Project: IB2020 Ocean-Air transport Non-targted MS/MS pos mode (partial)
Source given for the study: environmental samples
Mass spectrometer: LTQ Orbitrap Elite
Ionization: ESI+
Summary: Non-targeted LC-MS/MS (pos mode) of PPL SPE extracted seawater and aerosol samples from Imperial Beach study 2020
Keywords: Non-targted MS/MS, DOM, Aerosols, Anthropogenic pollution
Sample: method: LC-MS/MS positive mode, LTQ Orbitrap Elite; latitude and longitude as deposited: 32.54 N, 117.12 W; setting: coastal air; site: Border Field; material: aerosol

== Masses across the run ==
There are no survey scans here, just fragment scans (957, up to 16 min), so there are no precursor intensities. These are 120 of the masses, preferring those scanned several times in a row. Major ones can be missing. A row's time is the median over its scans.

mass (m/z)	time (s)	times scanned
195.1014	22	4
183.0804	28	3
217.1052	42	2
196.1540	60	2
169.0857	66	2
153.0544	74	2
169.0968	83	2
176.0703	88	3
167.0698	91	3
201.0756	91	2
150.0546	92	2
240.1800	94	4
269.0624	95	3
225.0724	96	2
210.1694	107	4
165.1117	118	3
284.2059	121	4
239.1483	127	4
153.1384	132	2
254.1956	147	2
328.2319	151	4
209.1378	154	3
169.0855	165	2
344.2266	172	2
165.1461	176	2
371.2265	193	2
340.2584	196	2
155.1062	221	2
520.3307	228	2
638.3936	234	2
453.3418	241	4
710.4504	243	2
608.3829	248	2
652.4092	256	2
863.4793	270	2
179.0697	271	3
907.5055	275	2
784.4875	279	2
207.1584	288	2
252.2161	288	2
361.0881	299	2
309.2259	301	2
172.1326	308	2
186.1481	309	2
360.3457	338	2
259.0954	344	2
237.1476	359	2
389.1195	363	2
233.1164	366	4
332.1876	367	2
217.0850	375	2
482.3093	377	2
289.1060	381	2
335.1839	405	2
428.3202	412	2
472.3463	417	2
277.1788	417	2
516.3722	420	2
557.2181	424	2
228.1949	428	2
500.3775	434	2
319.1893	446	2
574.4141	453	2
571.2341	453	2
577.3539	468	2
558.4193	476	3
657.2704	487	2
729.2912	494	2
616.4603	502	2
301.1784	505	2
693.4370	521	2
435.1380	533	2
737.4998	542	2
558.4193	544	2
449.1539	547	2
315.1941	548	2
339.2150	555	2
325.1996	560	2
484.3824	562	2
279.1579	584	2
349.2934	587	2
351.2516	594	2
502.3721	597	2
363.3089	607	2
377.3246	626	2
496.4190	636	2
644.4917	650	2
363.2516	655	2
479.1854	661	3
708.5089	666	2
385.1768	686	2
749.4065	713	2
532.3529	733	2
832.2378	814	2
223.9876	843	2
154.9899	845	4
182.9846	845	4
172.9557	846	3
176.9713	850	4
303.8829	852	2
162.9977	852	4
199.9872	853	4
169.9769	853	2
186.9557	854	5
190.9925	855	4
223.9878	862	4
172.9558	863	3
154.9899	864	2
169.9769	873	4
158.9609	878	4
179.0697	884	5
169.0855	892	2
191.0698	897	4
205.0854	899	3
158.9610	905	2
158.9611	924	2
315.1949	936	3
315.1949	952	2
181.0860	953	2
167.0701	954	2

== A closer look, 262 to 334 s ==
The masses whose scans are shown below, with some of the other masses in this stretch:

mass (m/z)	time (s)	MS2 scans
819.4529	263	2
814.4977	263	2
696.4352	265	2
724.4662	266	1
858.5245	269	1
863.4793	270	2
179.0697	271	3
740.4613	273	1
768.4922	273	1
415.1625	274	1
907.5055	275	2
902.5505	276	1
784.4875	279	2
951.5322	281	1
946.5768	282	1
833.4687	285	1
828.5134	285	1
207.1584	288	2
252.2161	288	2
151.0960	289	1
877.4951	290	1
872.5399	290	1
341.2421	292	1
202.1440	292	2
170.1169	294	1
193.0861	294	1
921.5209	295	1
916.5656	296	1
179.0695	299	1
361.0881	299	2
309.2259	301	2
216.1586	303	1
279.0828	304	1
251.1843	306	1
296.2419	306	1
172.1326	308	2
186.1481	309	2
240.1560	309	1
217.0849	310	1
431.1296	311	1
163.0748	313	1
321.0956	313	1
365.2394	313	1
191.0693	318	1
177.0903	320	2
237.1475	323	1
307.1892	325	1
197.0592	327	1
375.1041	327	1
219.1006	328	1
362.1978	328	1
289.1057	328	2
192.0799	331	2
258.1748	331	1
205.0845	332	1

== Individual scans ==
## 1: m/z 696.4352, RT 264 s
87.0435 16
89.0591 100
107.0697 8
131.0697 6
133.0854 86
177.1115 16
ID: Likely HO-PEG15-OH, OCCOCCOCCOCCOCCOCCOCCOCCOCCOCCOCCOCCOCCOCCOCCO (C30H62O16, [M+NH4]+). (p = 0.89). Likely class: Organooxygen compounds.
Chance of each structure for C30H62O16 [M+NH4]+: HO-PEG15-OH, OCCOCCOCCOCCOCCOCCOCCOCCOCCOCCOCCOCCOCCOCCOCCO, p=0.89; none of these, p=0.11
Fragment ions: 87.0435 C4H7O2+; 89.0591 C4H9O2+; 107.0697 C4H11O3+; 131.0697 C6H11O3+; 133.0854 C6H13O3+; 177.1115 C8H17O4+

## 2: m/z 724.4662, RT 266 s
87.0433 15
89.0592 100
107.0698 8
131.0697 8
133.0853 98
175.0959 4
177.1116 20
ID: Tentative composition C32H70NO16+. (p = 0.59).
Chance of each structure for C32H66O16 [M+NH4]+: OCCOCCOCCOCCOCCOCCOCCOCCCCOCCOCCOCCOCCOCCOCCOCCO (in silico), p=0.11; CCOCCOCCOCCOCCOCCOCCOCCOCCOCCOCCOCCOCCOCCOCCOCCO, p=0.04; none of these, p=0.85
Fragment ions: 87.0433 C4H7O2+; 89.0592 C4H9O2+; 107.0698 C4H11O3+; 131.0697 C6H11O3+; 133.0853 C6H13O3+; 175.0959 C8H15O4+; 177.1116 C8H17O4+

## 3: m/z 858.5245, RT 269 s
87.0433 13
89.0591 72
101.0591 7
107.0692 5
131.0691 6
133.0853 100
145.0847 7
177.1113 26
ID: Tentative composition C37H80NO20+. (p = 0.69).
Fragment ions: 87.0433 C4H7O2+; 89.0591 C4H9O2+; 101.0591 C5H9O2+; 107.0692 C4H11O3+; 131.0691 C6H11O3+; 133.0853 C6H13O3+; 145.0847 C7H13O3+; 177.1113 C8H17O4+

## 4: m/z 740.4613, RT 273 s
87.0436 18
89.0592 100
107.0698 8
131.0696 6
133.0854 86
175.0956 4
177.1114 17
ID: Likely HO-PEG16-OH, OCCOCCOCCOCCOCCOCCOCCOCCOCCOCCOCCOCCOCCOCCOCCOCCO (C32H66O17, [M+NH4]+). (p = 0.84). Likely class: Organooxygen compounds.
Chance of each structure for C32H66O17 [M+NH4]+: HO-PEG16-OH, OCCOCCOCCOCCOCCOCCOCCOCCOCCOCCOCCOCCOCCOCCOCCOCCO, p=0.84; none of these, p=0.16
Fragment ions: 87.0436 C4H7O2+; 89.0592 C4H9O2+; 107.0698 C4H11O3+; 131.0696 C6H11O3+; 133.0854 C6H13O3+; 175.0956 C8H15O4+; 177.1114 C8H17O4+

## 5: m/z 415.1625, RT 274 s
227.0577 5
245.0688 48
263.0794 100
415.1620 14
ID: Reads as metal adduct ion. (p = 0.54)

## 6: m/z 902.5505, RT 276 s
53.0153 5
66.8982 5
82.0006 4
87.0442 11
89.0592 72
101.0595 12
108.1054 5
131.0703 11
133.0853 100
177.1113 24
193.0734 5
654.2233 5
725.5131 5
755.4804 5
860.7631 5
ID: Tentative composition C39H84NO21+. (p = 0.61).
Fragment ions: 87.0442 C4H7O2+; 89.0592 C4H9O2+; 101.0595 C5H9O2+; 131.0703 C6H11O3+; 133.0853 C6H13O3+; 177.1113 C8H17O4+

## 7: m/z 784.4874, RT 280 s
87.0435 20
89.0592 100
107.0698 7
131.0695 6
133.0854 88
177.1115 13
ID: Likely HO-PEG17-OH, OCCOCCOCCOCCOCCOCCOCCOCCOCCOCCOCCOCCOCCOCCOCCOCCOCCO (C34H70O18, [M+NH4]+). (p = 0.87). Likely class: Organooxygen compounds.
Chance of each structure for C34H70O18 [M+NH4]+: HO-PEG17-OH, OCCOCCOCCOCCOCCOCCOCCOCCOCCOCCOCCOCCOCCOCCOCCOCCOCCO, p=0.87; none of these, p=0.13
Fragment ions: 87.0435 C4H7O2+; 89.0592 C4H9O2+; 107.0698 C4H11O3+; 131.0695 C6H11O3+; 133.0854 C6H13O3+; 177.1115 C8H17O4+

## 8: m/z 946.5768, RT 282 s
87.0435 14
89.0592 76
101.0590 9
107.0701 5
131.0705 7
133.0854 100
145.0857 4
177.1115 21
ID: C41H88NO22+; most likely C41H84O22 as [M+NH4]+. No structure assigned. (p = 0.74).
Fragment ions: 87.0435 C4H7O2+; 89.0592 C4H9O2+; 101.0590 C5H9O2+; 107.0701 C4H11O3+; 131.0705 C6H11O3+; 133.0854 C6H13O3+; 145.0857 C7H13O3+; 177.1115 C8H17O4+

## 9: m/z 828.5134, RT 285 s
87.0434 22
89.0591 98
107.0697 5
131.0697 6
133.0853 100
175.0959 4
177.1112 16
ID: Tentatively OCCOCCOCCOCCOCCOCCOCCOCCOCCOCCOCCOCCOCCOCCOCCOCCOCCOCCO (C36H74O19, [M+NH4]+). (p = 0.70).
Chance of each structure for C36H74O19 [M+NH4]+: OCCOCCOCCOCCOCCOCCOCCOCCOCCOCCOCCOCCOCCOCCOCCOCCOCCOCCO, p=0.70; none of these, p=0.30
Fragment ions: 87.0434 C4H7O2+; 89.0591 C4H9O2+; 107.0697 C4H11O3+; 131.0697 C6H11O3+; 133.0853 C6H13O3+; 175.0959 C8H15O4+; 177.1112 C8H17O4+

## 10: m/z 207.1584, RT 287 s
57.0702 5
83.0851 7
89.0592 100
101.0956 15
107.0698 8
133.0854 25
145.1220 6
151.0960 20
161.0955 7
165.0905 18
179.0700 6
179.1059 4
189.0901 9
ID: Tentatively Triethylene glycol monobutyl ether, CCCCOCCOCCOCCO (C10H22O4, [M+H]+). (p = 0.64). Likely class: Organooxygen compounds.
Chance of each structure for C10H22O4 [M+H]+: Triethylene glycol monobutyl ether, CCCCOCCOCCOCCO, p=0.64; none of these, p=0.36
Fragment ions: 57.0702 C4H9+; 83.0851 C6H11+; 89.0592 C4H9O2+; 101.0956 C6H13O+; 107.0698 C4H11O3+; 133.0854 C6H13O3+ (C4H10O lost); 145.1220 C8H17O2+ (C2H6O2 lost); 151.0960 C6H15O4+ (C4H8 lost)

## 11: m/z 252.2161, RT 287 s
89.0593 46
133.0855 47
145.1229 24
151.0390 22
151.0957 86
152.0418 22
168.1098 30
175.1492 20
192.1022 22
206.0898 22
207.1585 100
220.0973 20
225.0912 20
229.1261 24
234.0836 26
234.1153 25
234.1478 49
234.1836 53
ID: C12H30NO4+; most likely C12H26O4 as [M+NH4]+. No structure assigned.

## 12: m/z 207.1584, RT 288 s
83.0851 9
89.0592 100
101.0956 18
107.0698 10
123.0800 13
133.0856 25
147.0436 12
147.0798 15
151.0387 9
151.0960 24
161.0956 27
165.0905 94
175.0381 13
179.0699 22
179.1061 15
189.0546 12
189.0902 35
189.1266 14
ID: Tentatively Triethylene glycol monobutyl ether, CCCCOCCOCCOCCO (C10H22O4, [M+H]+).

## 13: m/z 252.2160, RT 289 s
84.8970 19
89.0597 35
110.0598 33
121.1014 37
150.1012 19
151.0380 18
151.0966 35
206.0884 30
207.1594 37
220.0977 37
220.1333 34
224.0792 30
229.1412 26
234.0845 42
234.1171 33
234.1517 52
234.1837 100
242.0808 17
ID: Composition C12H30NO4+; not identified further. A better scan would help confirm this.

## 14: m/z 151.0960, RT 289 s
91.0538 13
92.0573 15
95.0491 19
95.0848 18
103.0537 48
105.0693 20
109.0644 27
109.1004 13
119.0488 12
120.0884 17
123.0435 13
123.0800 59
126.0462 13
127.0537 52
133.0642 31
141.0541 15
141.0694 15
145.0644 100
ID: Composition C6H15O4+; not identified further. A better scan would help confirm this.

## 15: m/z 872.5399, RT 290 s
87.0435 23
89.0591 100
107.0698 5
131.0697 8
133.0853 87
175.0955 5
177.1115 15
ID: Likely OCCOCCOCCOCCOCCOCCOCCOCCOCCOCCOCCOCCOCCOCCOCCOCCOCCOCCOCCO (C38H78O20, [M+NH4]+). (p = 0.73). Likely class: Organooxygen compounds.
Chance of each structure for C38H78O20 [M+NH4]+: OCCOCCOCCOCCOCCOCCOCCOCCOCCOCCOCCOCCOCCOCCOCCOCCOCCOCCOCCO, p=0.73; none of these, p=0.27
Fragment ions: 87.0435 C4H7O2+; 89.0591 C4H9O2+; 107.0698 C4H11O3+; 131.0697 C6H11O3+; 133.0853 C6H13O3+; 175.0955 C8H15O4+; 177.1115 C8H17O4+

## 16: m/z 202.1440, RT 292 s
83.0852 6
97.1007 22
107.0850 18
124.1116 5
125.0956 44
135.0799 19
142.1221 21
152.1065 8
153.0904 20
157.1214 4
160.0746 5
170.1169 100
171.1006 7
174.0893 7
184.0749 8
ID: Neutral losses: CH4O to 170.1169, C2H4O2 to 142.1221. Fragments with one fitting formula: 171.1006 C9H15O3+, 170.1169 C9H16NO2+, 142.1221 C8H16NO+, 125.0956 C8H13O+, 97.1007 C7H13+, 83.0852 C6H11+.

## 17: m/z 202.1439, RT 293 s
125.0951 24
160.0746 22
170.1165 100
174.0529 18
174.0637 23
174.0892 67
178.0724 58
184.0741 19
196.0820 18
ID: Fragments with one fitting formula: 170.1165 C9H16NO2+, 125.0951 C8H13O+.

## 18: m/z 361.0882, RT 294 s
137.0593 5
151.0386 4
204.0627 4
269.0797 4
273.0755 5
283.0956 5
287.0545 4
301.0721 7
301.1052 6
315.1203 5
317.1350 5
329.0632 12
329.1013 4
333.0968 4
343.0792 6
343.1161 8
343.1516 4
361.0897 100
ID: Tentative composition C16H18NaO8+.

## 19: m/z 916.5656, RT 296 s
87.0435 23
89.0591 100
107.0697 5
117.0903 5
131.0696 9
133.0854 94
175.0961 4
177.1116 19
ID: Likely OCCOCCOCCOCCOCCOCCOCCOCCOCCOCCOCCOCCOCCOCCOCCOCCOCCOCCOCCOCCO (C40H82O21, [M+NH4]+). (p = 0.77). Likely class: Organooxygen compounds.
Chance of each structure for C40H82O21 [M+NH4]+: OCCOCCOCCOCCOCCOCCOCCOCCOCCOCCOCCOCCOCCOCCOCCOCCOCCOCCOCCOCCO, p=0.77; none of these, p=0.23
Fragment ions: 87.0435 C4H7O2+; 89.0591 C4H9O2+; 107.0697 C4H11O3+; 117.0903 C6H13O2+; 131.0696 C6H11O3+; 133.0854 C6H13O3+; 175.0961 C8H15O4+; 177.1116 C8H17O4+

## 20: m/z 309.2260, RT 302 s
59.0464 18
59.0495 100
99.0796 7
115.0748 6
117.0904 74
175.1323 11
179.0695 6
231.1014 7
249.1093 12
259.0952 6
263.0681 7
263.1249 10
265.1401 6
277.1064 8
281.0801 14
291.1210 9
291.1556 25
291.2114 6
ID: [M+H]+ of C15H32O6; a weak lead is PPG (5), CC(O)COC(C)COC(C)COC(C)COC(C)CO or something close to it. (p = 0.58).
Chance of each structure for C15H32O6 [M+H]+: PPG (5), CC(O)COC(C)COC(C)COC(C)COC(C)CO, p=0.32; CC(O)COCC(C)OC(C)COCC(C)OC(C)CO, p=0.07; CC(O)COC(C)COCC(C)OCC(C)OCC(C)O, p=0.04; none of these, p=0.57
Fragment ions: 59.0495 C3H7O+; 99.0796 C6H11O+; 115.0748 C6H11O2+; 117.0904 C6H13O2+; 175.1323 C9H19O3+

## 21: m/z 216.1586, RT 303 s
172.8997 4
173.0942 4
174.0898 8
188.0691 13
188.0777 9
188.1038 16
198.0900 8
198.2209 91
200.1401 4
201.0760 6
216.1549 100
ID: Tentative composition C11H22NO3+.

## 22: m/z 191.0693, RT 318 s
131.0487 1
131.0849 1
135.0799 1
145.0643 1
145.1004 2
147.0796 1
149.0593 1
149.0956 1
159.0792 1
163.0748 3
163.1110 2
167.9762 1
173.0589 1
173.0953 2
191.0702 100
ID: Tentative composition C11H11O3+. (p = 0.82).
Fragment ions: 131.0487 C9H7O+ (C2H4O2 lost); 135.0799 C9H11O+ (C2O2 lost); 145.0643 C10H9O+ (CH2O2 lost); 147.0796 C10H11O+ (CO2 lost); 149.0593 C9H9O2+ (C2H2O lost); 163.0748 C10H11O2+ (CO lost); 173.0589 C11H9O2+ (H2O lost); 191.0702 C11H11O3+ (precursor)

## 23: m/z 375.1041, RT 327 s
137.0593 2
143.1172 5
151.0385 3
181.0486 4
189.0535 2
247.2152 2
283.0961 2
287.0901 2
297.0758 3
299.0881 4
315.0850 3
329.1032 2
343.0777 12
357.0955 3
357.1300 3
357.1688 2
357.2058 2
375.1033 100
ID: Neutral losses: CH4O to 343.0777. Fragments with one fitting formula: 143.1172 C7H15N2O+, 137.0593 C8H9O2+.

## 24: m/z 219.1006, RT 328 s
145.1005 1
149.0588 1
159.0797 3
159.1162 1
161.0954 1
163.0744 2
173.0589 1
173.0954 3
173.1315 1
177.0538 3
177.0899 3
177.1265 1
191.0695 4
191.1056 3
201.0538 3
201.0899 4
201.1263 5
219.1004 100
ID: Composition C13H15O3+; not identified further. (p = 0.99).
Fragment ions: 145.1005 C11H13+ (C2H2O3 lost); 149.0588 C9H9O2+ (C4H6O lost); 159.0797 C11H11O+ (C2H4O2 lost); 161.0954 C11H13O+ (C2H2O2 lost); 163.0744 C10H11O2+ (C3H4O lost); 173.0589 C11H9O2+ (C2H6O lost); 173.0954 C12H13O+ (CH2O2 lost); 177.0538 C10H9O3+ (C3H6 lost); 177.0899 C11H13O2+ (C2H2O lost); 191.0695 C11H11O3+ (C2H4 lost); 191.1056 C12H15O2+ (CO lost); 201.0899 C13H13O2+ (H2O lost); 219.1004 C13H15O3+ (precursor)

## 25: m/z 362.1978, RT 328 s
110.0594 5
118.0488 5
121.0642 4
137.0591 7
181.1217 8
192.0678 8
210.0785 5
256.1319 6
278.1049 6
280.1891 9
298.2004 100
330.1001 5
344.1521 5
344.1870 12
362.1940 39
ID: Tentative composition C17H32NO5S+. A better scan would help confirm this. (p = 0.79).
Fragment ions: 110.0594 C6H8NO+; 118.0488 C4H8NO3+; 121.0642 C8H9O+; 137.0591 C8H9O2+; 181.1217 C11H17O2+; 192.0678 C7H14NO3S+; 210.0785 C7H16NO4S+; 278.1049 C11H20NO5S+ (C6H12 lost); 280.1891 C16H26NO3+; 298.2004 C16H28NO4+ (CH4OS lost); 344.1870 C17H30NO4S+ (H2O lost); 362.1940 C17H32NO5S+ (precursor)

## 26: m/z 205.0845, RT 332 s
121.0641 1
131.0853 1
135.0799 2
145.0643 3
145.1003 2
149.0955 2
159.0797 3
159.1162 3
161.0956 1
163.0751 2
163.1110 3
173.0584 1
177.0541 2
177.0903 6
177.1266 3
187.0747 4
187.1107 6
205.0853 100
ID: Composition C12H13O3+; not identified further. (p = 0.98).
Fragment ions: 121.0641 C8H9O+ (C4H4O2 lost); 131.0853 C10H11+ (C2H2O3 lost); 135.0799 C9H11O+ (C3H2O2 lost); 145.0643 C10H9O+ (C2H4O2 lost); 149.0955 C10H13O+ (C2O2 lost); 159.0797 C11H11O+ (CH2O2 lost); 161.0956 C11H13O+ (CO2 lost); 163.0751 C10H11O2+ (C2H2O lost); 173.0584 C11H9O2+ (CH4O lost); 177.0541 C10H9O3+ (C2H4 lost); 177.0903 C11H13O2+ (CO lost); 187.0747 C12H11O2+ (H2O lost); 205.0853 C12H13O3+ (precursor)

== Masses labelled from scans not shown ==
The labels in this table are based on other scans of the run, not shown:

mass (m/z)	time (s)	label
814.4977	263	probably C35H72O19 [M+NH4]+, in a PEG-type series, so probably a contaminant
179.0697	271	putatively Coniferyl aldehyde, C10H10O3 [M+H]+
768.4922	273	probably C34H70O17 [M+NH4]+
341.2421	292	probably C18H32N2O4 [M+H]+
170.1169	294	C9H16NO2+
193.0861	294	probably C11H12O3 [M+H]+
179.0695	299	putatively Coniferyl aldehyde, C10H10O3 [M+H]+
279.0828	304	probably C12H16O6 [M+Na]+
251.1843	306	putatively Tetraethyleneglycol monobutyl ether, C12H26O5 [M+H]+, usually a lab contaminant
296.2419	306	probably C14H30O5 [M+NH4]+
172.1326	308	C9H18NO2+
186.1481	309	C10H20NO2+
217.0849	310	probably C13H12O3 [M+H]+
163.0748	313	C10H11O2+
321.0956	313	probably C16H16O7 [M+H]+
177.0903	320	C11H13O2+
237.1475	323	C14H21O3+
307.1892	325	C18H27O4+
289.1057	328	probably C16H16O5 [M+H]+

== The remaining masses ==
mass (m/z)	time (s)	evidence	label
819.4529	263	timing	probably [M+Na]+ of the molecule that gives 814.4977 (C35H72O19), in a PEG-type series, so probably a contaminant
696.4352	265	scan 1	likely HO-PEG15-OH, C30H62O16 [M+NH4]+, usually a lab contaminant
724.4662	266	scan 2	tentatively C32H70NO16+
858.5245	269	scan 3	tentatively C37H80NO20+, in a PEG-type series, so probably a contaminant
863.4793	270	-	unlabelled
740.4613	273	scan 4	likely HO-PEG16-OH, C32H66O17 [M+NH4]+, usually a lab contaminant
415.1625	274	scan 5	probably a metal adduct ion
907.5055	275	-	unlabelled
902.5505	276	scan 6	tentatively C39H84NO21+, in a PEG-type series, so probably a contaminant
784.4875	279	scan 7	likely HO-PEG17-OH, C34H70O18 [M+NH4]+, usually a lab contaminant
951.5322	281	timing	probably [M+Na]+ of the molecule that gives 946.5768 (C41H84O22), in a PEG-type series, so probably a contaminant
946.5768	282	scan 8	probably C41H84O22 [M+NH4]+, in a PEG-type series, so probably a contaminant
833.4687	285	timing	probably [M+Na]+ of the molecule that gives 828.5134 (C36H74O19), usually a lab contaminant
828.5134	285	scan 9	tentatively OCCOCCOCCOCCOCCOCCOCCOCCOCCOCCOCCOCCOCCOCCOCCOCCOCCOCCO, C36H74O19 [M+NH4]+, usually a lab contaminant
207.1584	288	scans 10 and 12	tentatively Triethylene glycol monobutyl ether, C10H22O4 [M+H]+, usually a lab contaminant
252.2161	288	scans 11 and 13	probably C12H26O4 [M+NH4]+
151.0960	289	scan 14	probably C6H15O4+
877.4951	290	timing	probably [M+Na]+ of the molecule that gives 872.5399 (C38H78O20), usually a lab contaminant
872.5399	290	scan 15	likely OCCOCCOCCOCCOCCOCCOCCOCCOCCOCCOCCOCCOCCOCCOCCOCCOCCOCCOCCO, C38H78O20 [M+NH4]+, usually a lab contaminant
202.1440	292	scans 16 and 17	unlabelled
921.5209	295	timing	probably [M+Na]+ of the molecule that gives 916.5656 (C40H82O21), usually a lab contaminant
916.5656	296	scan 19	likely OCCOCCOCCOCCOCCOCCOCCOCCOCCOCCOCCOCCOCCOCCOCCOCCOCCOCCOCCOCCO, C40H82O21 [M+NH4]+, usually a lab contaminant
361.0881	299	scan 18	tentatively C16H18NaO8+
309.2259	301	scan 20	tentatively PPG (5) or an isomer, C15H32O6 [M+H]+, usually a lab contaminant
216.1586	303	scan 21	tentatively C11H22NO3+
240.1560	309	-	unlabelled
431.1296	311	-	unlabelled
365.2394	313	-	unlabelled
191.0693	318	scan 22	tentatively C11H11O3+
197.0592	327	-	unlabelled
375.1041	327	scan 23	unlabelled
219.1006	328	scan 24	C13H15O3+
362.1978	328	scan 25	tentatively C17H32NO5S+
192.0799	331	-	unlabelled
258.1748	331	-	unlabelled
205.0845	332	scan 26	C12H13O3+

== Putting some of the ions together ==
- At 263 s, 2 masses probably come from one molecule, C35H72O19, in a PEG-type series, so probably a contaminant: 814.4977 [M+NH4]+ and 819.4529 [M+Na]+.
- At 282 s, 2 masses probably come from one molecule, C41H84O22, in a PEG-type series, so probably a contaminant: 946.5768 [M+NH4]+ and 951.5322 [M+Na]+.
- At 285 s, 2 masses probably come from one molecule, tentatively OCCOCCOCCOCCOCCOCCOCCOCCOCCOCCOCCOCCOCCOCCOCCOCCOCCOCCO (C36H74O19), usually a lab contaminant: 828.5134 [M+NH4]+ and 833.4687 [M+Na]+.
- At 290 s, 2 masses probably come from one molecule, likely OCCOCCOCCOCCOCCOCCOCCOCCOCCOCCOCCOCCOCCOCCOCCOCCOCCOCCOCCO (C38H78O20), usually a lab contaminant: 872.5399 [M+NH4]+ and 877.4951 [M+Na]+.
- At 296 s, 2 masses probably come from one molecule, likely OCCOCCOCCOCCOCCOCCOCCOCCOCCOCCOCCOCCOCCOCCOCCOCCOCCOCCOCCOCCO (C40H82O21), usually a lab contaminant: 916.5656 [M+NH4]+ and 921.5209 [M+Na]+.